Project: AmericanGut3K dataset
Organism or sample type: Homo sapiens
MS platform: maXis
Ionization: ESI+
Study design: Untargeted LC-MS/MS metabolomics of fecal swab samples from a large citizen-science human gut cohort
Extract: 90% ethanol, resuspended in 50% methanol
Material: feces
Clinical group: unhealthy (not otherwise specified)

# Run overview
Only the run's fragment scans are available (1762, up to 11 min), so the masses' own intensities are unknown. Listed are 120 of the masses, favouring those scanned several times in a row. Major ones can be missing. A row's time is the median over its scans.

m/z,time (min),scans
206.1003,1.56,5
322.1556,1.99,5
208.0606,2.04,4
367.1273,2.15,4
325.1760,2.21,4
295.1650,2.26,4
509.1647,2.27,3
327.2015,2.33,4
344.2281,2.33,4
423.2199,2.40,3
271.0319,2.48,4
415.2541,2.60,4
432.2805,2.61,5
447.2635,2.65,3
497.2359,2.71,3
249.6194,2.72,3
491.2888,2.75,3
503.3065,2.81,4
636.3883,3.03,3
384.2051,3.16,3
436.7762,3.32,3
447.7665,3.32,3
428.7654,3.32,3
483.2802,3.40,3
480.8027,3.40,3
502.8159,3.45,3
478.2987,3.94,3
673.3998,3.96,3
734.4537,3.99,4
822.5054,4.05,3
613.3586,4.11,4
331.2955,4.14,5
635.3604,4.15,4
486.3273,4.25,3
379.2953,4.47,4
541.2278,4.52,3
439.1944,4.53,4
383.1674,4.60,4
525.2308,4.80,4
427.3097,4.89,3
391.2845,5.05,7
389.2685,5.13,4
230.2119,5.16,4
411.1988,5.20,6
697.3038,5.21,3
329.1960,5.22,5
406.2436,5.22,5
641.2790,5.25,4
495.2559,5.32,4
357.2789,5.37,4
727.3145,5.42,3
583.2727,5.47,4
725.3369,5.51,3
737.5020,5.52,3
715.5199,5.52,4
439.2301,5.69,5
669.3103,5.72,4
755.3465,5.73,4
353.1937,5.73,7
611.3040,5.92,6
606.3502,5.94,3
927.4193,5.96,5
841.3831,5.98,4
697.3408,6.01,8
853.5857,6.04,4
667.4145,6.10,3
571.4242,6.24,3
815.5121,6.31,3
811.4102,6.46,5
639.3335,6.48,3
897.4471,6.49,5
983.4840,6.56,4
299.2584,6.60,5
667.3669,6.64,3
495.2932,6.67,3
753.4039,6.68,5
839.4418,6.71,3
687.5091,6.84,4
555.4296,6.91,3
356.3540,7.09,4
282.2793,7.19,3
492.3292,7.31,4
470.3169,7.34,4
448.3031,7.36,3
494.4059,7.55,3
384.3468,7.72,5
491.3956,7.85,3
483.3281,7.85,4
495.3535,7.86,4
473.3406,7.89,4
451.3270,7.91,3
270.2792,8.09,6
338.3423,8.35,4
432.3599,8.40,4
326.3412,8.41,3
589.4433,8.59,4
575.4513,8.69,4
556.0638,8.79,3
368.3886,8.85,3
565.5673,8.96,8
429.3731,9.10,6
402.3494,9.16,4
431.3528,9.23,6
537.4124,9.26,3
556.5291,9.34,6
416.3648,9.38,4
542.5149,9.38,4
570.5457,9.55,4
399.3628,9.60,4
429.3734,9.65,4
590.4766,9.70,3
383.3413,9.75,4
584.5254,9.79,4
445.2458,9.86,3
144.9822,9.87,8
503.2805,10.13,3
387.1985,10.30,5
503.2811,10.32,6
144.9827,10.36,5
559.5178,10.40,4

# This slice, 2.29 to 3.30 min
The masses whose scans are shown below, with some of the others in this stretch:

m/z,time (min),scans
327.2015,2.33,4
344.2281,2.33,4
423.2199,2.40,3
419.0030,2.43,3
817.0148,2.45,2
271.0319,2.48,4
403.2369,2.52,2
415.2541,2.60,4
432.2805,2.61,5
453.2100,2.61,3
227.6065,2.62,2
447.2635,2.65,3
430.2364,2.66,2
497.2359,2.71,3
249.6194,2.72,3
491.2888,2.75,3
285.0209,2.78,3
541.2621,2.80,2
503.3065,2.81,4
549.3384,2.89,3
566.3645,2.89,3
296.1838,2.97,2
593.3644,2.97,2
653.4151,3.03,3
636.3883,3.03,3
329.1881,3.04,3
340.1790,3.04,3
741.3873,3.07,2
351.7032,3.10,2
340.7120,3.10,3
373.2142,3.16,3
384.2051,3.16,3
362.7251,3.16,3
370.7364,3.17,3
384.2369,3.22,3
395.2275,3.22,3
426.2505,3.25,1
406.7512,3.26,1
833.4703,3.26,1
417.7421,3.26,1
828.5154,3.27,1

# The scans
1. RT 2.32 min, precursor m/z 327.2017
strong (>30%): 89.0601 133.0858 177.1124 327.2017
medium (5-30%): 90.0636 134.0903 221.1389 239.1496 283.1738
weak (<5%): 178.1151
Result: The ion is C14H31O8+. Estimated probability 1.00. Likely class: Organooxygen compounds.
Peak assignments: 327.2017 C14H31O8+ precursor; 283.1738 C12H27O7+ loss of C2H4O; 239.1496 C10H23O6+ loss of C4H8O2; 221.1389 C10H21O5+; 177.1124 C8H17O4+; 89.0601 C4H9O2+

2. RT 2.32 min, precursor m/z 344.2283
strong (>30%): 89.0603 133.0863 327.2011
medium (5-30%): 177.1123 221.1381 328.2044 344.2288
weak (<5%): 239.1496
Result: C14H30O8, seen as [M+NH4]+; assigned to heptaethylene glycol, OCCOCCOCCOCCOCCOCCOCCO. Estimated probability 0.97. Likely class: Organooxygen compounds.
Peak assignments: 344.2288 C14H34NO8+ precursor; 327.2011 C14H31O8+ loss of NH3; 177.1123 C8H17O4+ (*CCOCCOCCOCCO); 89.0603 C4H9O2+ (*CCOCCO)
Ranked candidates for C14H30O8 [M+NH4]+: heptaethylene glycol, OCCOCCOCCOCCOCCOCCOCCO: 97%; other: 3%

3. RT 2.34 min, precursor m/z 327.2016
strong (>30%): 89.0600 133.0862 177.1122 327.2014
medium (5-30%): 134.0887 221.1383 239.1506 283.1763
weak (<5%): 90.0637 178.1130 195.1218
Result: Comes out with scan 2, and the two masses fit one molecule, C14H30O8, as [M+NH4]+ there and [M+H]+ here. The ion is then C14H31O8+.
Peak assignments: 327.2014 C14H31O8+ precursor; 283.1763 C12H27O7+ loss of C2H4O; 221.1383 C10H21O5+; 177.1122 C8H17O4+; 89.0600 C4H9O2+

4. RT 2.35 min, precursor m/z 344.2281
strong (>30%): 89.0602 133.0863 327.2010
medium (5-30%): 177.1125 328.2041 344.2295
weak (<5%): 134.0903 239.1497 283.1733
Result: C14H30O8, seen as [M+NH4]+; assigned to heptaethylene glycol, OCCOCCOCCOCCOCCOCCOCCO. Estimated probability 0.97.
Peak assignments: 344.2295 C14H34NO8+ precursor; 327.2010 C14H31O8+ loss of NH3; 177.1125 C8H17O4+ (*CCOCCOCCOCCO); 89.0602 C4H9O2+ (*CCOCCO)
Ranked candidates for C14H30O8 [M+NH4]+: heptaethylene glycol, OCCOCCOCCOCCOCCOCCOCCO: 97%; other: 3%

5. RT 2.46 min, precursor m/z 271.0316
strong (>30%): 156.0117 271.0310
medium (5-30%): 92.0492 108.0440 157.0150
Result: Putatively sulfamethizole (C9H10N4O2S2, [M+H]+): c1cc(N)ccc1S(=O)(=O)Nc1nnc(C)s1. Compound class: Benzenoids > Benzene and substituted derivatives.
Peak assignments: 271.0310 C9H11N4O2S2+ precursor; 156.0117 C6H6NO2S+ (*S(=O)(=O)c1ccc(N)cc1); 108.0440 C6H6NO+; 92.0492 C6H6N+ (*c1ccc(N)cc1)

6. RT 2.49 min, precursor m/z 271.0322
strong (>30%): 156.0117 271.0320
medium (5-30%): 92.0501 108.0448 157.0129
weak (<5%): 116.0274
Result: sulfamethizole, C9H10N4O2S2, [M+H]+, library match (level 2). SMILES Cc1nnc(NS(=O)(=O)c2ccc(N)cc2)s1.
Peak assignments: 271.0320 C9H11N4O2S2+ precursor; 156.0117 C6H6NO2S+ (*S(=O)(=O)c1ccc(N)cc1); 116.0274 C3H6N3S+; 108.0448 C6H6NO+; 92.0501 C6H6N+ (*c1ccc(N)cc1)

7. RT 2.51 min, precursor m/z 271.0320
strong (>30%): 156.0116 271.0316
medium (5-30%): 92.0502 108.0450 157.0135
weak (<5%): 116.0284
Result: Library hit: sulfamethizole; C9H10N4O2S2; [M+H]+; Cc1nnc(NS(=O)(=O)c2ccc(N)cc2)s1.
Peak assignments: 271.0316 C9H11N4O2S2+ precursor; 156.0116 C6H6NO2S+ (*S(=O)(=O)c1ccc(N)cc1); 108.0450 C6H6NO+; 92.0502 C6H6N+ (*c1ccc(N)cc1)

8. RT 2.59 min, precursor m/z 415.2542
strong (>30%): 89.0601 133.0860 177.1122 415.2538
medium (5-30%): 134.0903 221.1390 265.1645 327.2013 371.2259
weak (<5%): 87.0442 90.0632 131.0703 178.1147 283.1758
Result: C18H38O10, seen as [M+H]+. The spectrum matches Nonaethylene glycol, OCCOCCOCCOCCOCCOCCOCCOCCOCCO (MSI level 2).
Peak assignments: 415.2538 C18H39O10+ precursor; 371.2259 C16H35O9+ loss of C2H4O; 327.2013 C14H31O8+ (*OCCOCCOCCOCCOCCOCCOCCO); 283.1758 C12H27O7+ (*OCCOCCOCCOCCOCCOCCO); 265.1645 C12H25O6+ (*CCOCCOCCOCCOCCOCCO); 221.1390 C10H21O5+ (*CCOCCOCCOCCOCCO); 177.1122 C8H17O4+ (*CCOCCOCCOCCO); 131.0703 C6H11O3+; 89.0601 C4H9O2+ (*CCOCCO); 87.0442 C4H7O2+

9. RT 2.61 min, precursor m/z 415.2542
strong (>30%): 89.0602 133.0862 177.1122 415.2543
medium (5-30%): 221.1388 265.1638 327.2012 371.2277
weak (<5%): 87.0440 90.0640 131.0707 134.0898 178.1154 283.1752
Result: Level 2: Nonaethylene glycol | C18H38O10 | [M+H]+ | C(COCCO)OCCOCCOCCOCCOCCOCCOCCO.
Peak assignments: 415.2543 C18H39O10+ precursor; 371.2277 C16H35O9+ loss of C2H4O; 327.2012 C14H31O8+ (*OCCOCCOCCOCCOCCOCCOCCO); 283.1752 C12H27O7+ (*OCCOCCOCCOCCOCCOCCO); 265.1638 C12H25O6+ (*CCOCCOCCOCCOCCOCCO); 221.1388 C10H21O5+ (*CCOCCOCCOCCOCCO); 177.1122 C8H17O4+ (*CCOCCOCCOCCO); 131.0707 C6H11O3+; 89.0602 C4H9O2+ (*CCOCCO); 87.0440 C4H7O2+

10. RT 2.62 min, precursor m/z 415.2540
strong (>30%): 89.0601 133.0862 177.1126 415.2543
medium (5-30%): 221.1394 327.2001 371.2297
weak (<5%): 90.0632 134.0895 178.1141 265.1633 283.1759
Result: Nonaethylene glycol, C18H38O10, [M+H]+, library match (level 2). SMILES OCCOCCOCCOCCOCCOCCOCCOCCOCCO No standard was run, so an isomer is possible.
Peak assignments: 415.2543 C18H39O10+ precursor; 327.2001 C14H31O8+ (*OCCOCCOCCOCCOCCOCCOCCO); 283.1759 C12H27O7+ (*OCCOCCOCCOCCOCCOCCO); 265.1633 C12H25O6+ (*CCOCCOCCOCCOCCOCCO); 177.1126 C8H17O4+ (*CCOCCOCCOCCO); 89.0601 C4H9O2+ (*CCOCCO)

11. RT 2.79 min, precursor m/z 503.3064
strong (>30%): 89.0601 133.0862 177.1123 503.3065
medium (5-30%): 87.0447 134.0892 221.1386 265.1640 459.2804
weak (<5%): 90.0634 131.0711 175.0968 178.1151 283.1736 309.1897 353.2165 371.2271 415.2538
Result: [M+H]+, C22H46O12, OCCOCCOCCOCCOCCOCCOCCOCCOCCOCCOCCO, undecaethylene glycol [level 2]. Compound class: Organic oxygen compounds > Organooxygen compounds.
Peak assignments: 503.3065 C22H47O12+ precursor; 459.2804 C20H43O11+ loss of C2H4O; 283.1736 C12H27O7+ (*OCCOCCOCCOCCOCCOCCO); 265.1640 C12H25O6+ (*CCOCCOCCOCCOCCOCCO); 221.1386 C10H21O5+ (*CCOCCOCCOCCOCCO); 177.1123 C8H17O4+ (*CCOCCOCCOCCO); 175.0968 C8H15O4+; 89.0601 C4H9O2+ (*CCOCCO); 87.0447 C4H7O2+

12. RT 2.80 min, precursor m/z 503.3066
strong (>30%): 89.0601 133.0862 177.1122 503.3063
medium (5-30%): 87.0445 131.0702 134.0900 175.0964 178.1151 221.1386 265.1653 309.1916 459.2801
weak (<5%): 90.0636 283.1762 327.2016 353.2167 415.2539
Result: C22H46O12, seen as [M+H]+. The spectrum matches undecaethylene glycol, OCCOCCOCCOCCOCCOCCOCCOCCOCCOCCOCCO (MSI level 2).
Peak assignments: 503.3063 C22H47O12+ precursor; 327.2016 C14H31O8+ (*OCCOCCOCCOCCOCCOCCOCCO); 283.1762 C12H27O7+ (*OCCOCCOCCOCCOCCOCCO); 265.1653 C12H25O6+ (*CCOCCOCCOCCOCCOCCO); 221.1386 C10H21O5+ (*CCOCCOCCOCCOCCO); 177.1122 C8H17O4+ (*CCOCCOCCOCCO); 175.0964 C8H15O4+; 131.0702 C6H11O3+; 89.0601 C4H9O2+ (*CCOCCO); 87.0445 C4H7O2+

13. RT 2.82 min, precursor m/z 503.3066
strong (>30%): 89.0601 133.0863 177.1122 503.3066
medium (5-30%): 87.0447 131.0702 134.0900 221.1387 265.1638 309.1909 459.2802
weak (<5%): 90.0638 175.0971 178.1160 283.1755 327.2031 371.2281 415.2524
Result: Putatively undecaethylene glycol (C22H46O12, [M+H]+): OCCOCCOCCOCCOCCOCCOCCOCCOCCOCCOCCO. Compound class: Organooxygen compounds.
Peak assignments: 503.3066 C22H47O12+ precursor; 283.1755 C12H27O7+ (*OCCOCCOCCOCCOCCOCCO); 265.1638 C12H25O6+ (*CCOCCOCCOCCOCCOCCO); 221.1387 C10H21O5+ (*CCOCCOCCOCCOCCO); 177.1122 C8H17O4+ (*CCOCCOCCOCCO); 175.0971 C8H15O4+; 131.0702 C6H11O3+; 89.0601 C4H9O2+ (*CCOCCO); 87.0447 C4H7O2+

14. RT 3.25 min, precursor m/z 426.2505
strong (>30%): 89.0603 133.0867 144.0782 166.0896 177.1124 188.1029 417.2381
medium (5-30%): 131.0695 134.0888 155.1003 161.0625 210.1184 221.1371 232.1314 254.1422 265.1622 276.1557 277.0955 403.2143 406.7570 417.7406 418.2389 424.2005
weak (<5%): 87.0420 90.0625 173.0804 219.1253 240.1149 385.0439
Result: By mass alone: 89.0603 C4H9O2+. Often a marker: 89.0603 (polyethylene glycol unit); isomers are possible.

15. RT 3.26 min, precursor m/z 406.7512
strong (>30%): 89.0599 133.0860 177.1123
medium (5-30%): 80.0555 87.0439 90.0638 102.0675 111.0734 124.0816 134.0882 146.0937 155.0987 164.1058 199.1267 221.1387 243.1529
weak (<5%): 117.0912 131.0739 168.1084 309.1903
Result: By mass alone: 89.0599 C4H9O2+, 87.0439 C4H7O2+. Often a marker: 89.0599 (polyethylene glycol unit); isomers are possible.

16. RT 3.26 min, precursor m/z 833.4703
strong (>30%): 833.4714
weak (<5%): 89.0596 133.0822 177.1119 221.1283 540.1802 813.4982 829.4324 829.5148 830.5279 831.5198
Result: Ion formula probably C36H74NaO19+. Another ion of the same compound would help confirm this.

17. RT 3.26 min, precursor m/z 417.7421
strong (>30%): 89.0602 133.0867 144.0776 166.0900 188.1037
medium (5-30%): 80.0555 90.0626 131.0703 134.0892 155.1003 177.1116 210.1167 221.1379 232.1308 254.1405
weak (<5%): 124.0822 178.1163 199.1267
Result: By mass alone: 131.0703 C6H11O3+, 89.0602 C4H9O2+. Often a marker: 89.0602 (polyethylene glycol unit); isomers are possible.

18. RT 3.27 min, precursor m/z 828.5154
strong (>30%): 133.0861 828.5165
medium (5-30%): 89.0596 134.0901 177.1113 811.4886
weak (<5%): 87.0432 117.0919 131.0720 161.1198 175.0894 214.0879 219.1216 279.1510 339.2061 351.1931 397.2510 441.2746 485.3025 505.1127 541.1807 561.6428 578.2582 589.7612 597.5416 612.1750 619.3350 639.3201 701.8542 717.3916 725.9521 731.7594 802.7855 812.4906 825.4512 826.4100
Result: [M+NH4]+ of C36H74O19; best candidate, uncertain: OCCOCCOCCOCCOCCOCCOCCOCCOCCOCCOCCOCCOCCOCCOCCOCCOCCOCCO. Estimated probability 0.61. Likely class: Organooxygen compounds.
Peak assignments: 828.5165 C36H78NO19+ precursor; 811.4886 C36H75O19+ loss of NH3; 397.2510 C29H33O+; 219.1216 C10H19O5+; 177.1113 C8H17O4+; 89.0596 C4H9O2+; 87.0432 C4H7O2+
Ranked candidates for C36H74O19 [M+NH4]+: OCCOCCOCCOCCOCCOCCOCCOCCOCCOCCOCCOCCOCCOCCOCCOCCOCCOCCO: 61%; other: 39%

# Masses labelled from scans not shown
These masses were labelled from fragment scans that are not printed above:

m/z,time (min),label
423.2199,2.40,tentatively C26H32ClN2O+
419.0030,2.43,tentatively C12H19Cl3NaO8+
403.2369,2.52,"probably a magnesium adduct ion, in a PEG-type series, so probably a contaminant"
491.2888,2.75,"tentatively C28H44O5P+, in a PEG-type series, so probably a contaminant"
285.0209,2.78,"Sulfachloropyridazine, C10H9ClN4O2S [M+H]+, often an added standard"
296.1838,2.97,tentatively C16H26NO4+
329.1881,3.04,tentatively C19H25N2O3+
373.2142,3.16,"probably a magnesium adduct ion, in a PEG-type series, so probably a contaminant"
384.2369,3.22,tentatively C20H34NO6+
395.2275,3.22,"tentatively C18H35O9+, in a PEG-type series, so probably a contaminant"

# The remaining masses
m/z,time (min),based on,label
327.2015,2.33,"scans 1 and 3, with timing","probably [M+H]+ of the molecule that gives 344.2281 (heptaethylene glycol), usually a lab contaminant"
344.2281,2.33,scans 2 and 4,"heptaethylene glycol, C14H30O8 [M+NH4]+, usually a lab contaminant"
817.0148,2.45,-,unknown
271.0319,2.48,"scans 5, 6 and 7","putatively sulfamethizole, C9H10N4O2S2 [M+H]+, often an added standard"
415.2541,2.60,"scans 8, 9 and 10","putatively Nonaethylene glycol, C18H38O10 [M+H]+, usually a lab contaminant"
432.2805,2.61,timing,"probably [M+NH4]+ of the molecule that gives 415.2541 (putatively Nonaethylene glycol), usually a lab contaminant"
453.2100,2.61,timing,"probably [M+K]+ of the molecule that gives 415.2541 (putatively Nonaethylene glycol), usually a lab contaminant"
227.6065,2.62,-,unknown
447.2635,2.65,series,"probably an ethoxylated polymer, in a series 44.026 Da apart in neutral mass"
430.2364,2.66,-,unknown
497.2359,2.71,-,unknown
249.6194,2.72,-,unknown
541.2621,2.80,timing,"probably [M+K]+ of the molecule that gives 503.3065 (putatively undecaethylene glycol), usually a lab contaminant"
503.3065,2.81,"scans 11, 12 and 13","putatively undecaethylene glycol, C22H46O12 [M+H]+, usually a lab contaminant"
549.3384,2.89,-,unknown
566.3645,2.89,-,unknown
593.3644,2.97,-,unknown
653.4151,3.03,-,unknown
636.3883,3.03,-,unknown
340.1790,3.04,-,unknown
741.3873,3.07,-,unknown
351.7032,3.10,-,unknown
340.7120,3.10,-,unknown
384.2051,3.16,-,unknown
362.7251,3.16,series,"probably an ethoxylated polymer, in a series 44.026 Da apart in neutral mass"
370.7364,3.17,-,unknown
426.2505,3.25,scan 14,unknown
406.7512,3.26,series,"probably an ethoxylated polymer, in a series 44.026 Da apart in neutral mass"
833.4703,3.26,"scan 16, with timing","probably [M+Na]+ of the molecule that gives 828.5154 (C36H74O19), usually a lab contaminant"
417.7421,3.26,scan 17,unknown
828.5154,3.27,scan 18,"tentatively OCCOCCOCCOCCOCCOCCOCCOCCOCCOCCOCCOCCOCCOCCOCCOCCOCCOCCO, C36H74O19 [M+NH4]+, usually a lab contaminant"

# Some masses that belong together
- At 2.33 min, 2 masses probably come from one molecule, heptaethylene glycol (C14H30O8), usually a lab contaminant: 344.2281 [M+NH4]+ and 327.2015 [M+H]+.
- At 2.60 min, 3 masses probably come from one molecule, putatively Nonaethylene glycol (C18H38O10), usually a lab contaminant: 415.2541 [M+H]+, 432.2805 [M+NH4]+ and 453.2100 [M+K]+.
- At 2.81 min, 2 masses probably come from one molecule, putatively undecaethylene glycol (C22H46O12), usually a lab contaminant: 503.3065 [M+H]+ and 541.2621 [M+K]+.
- At 3.27 min, 2 masses probably come from one molecule, tentatively OCCOCCOCCOCCOCCOCCOCCOCCOCCOCCOCCOCCOCCOCCOCCOCCOCCOCCO (C36H74O19), usually a lab contaminant: 828.5154 [M+NH4]+ and 833.4703 [M+Na]+.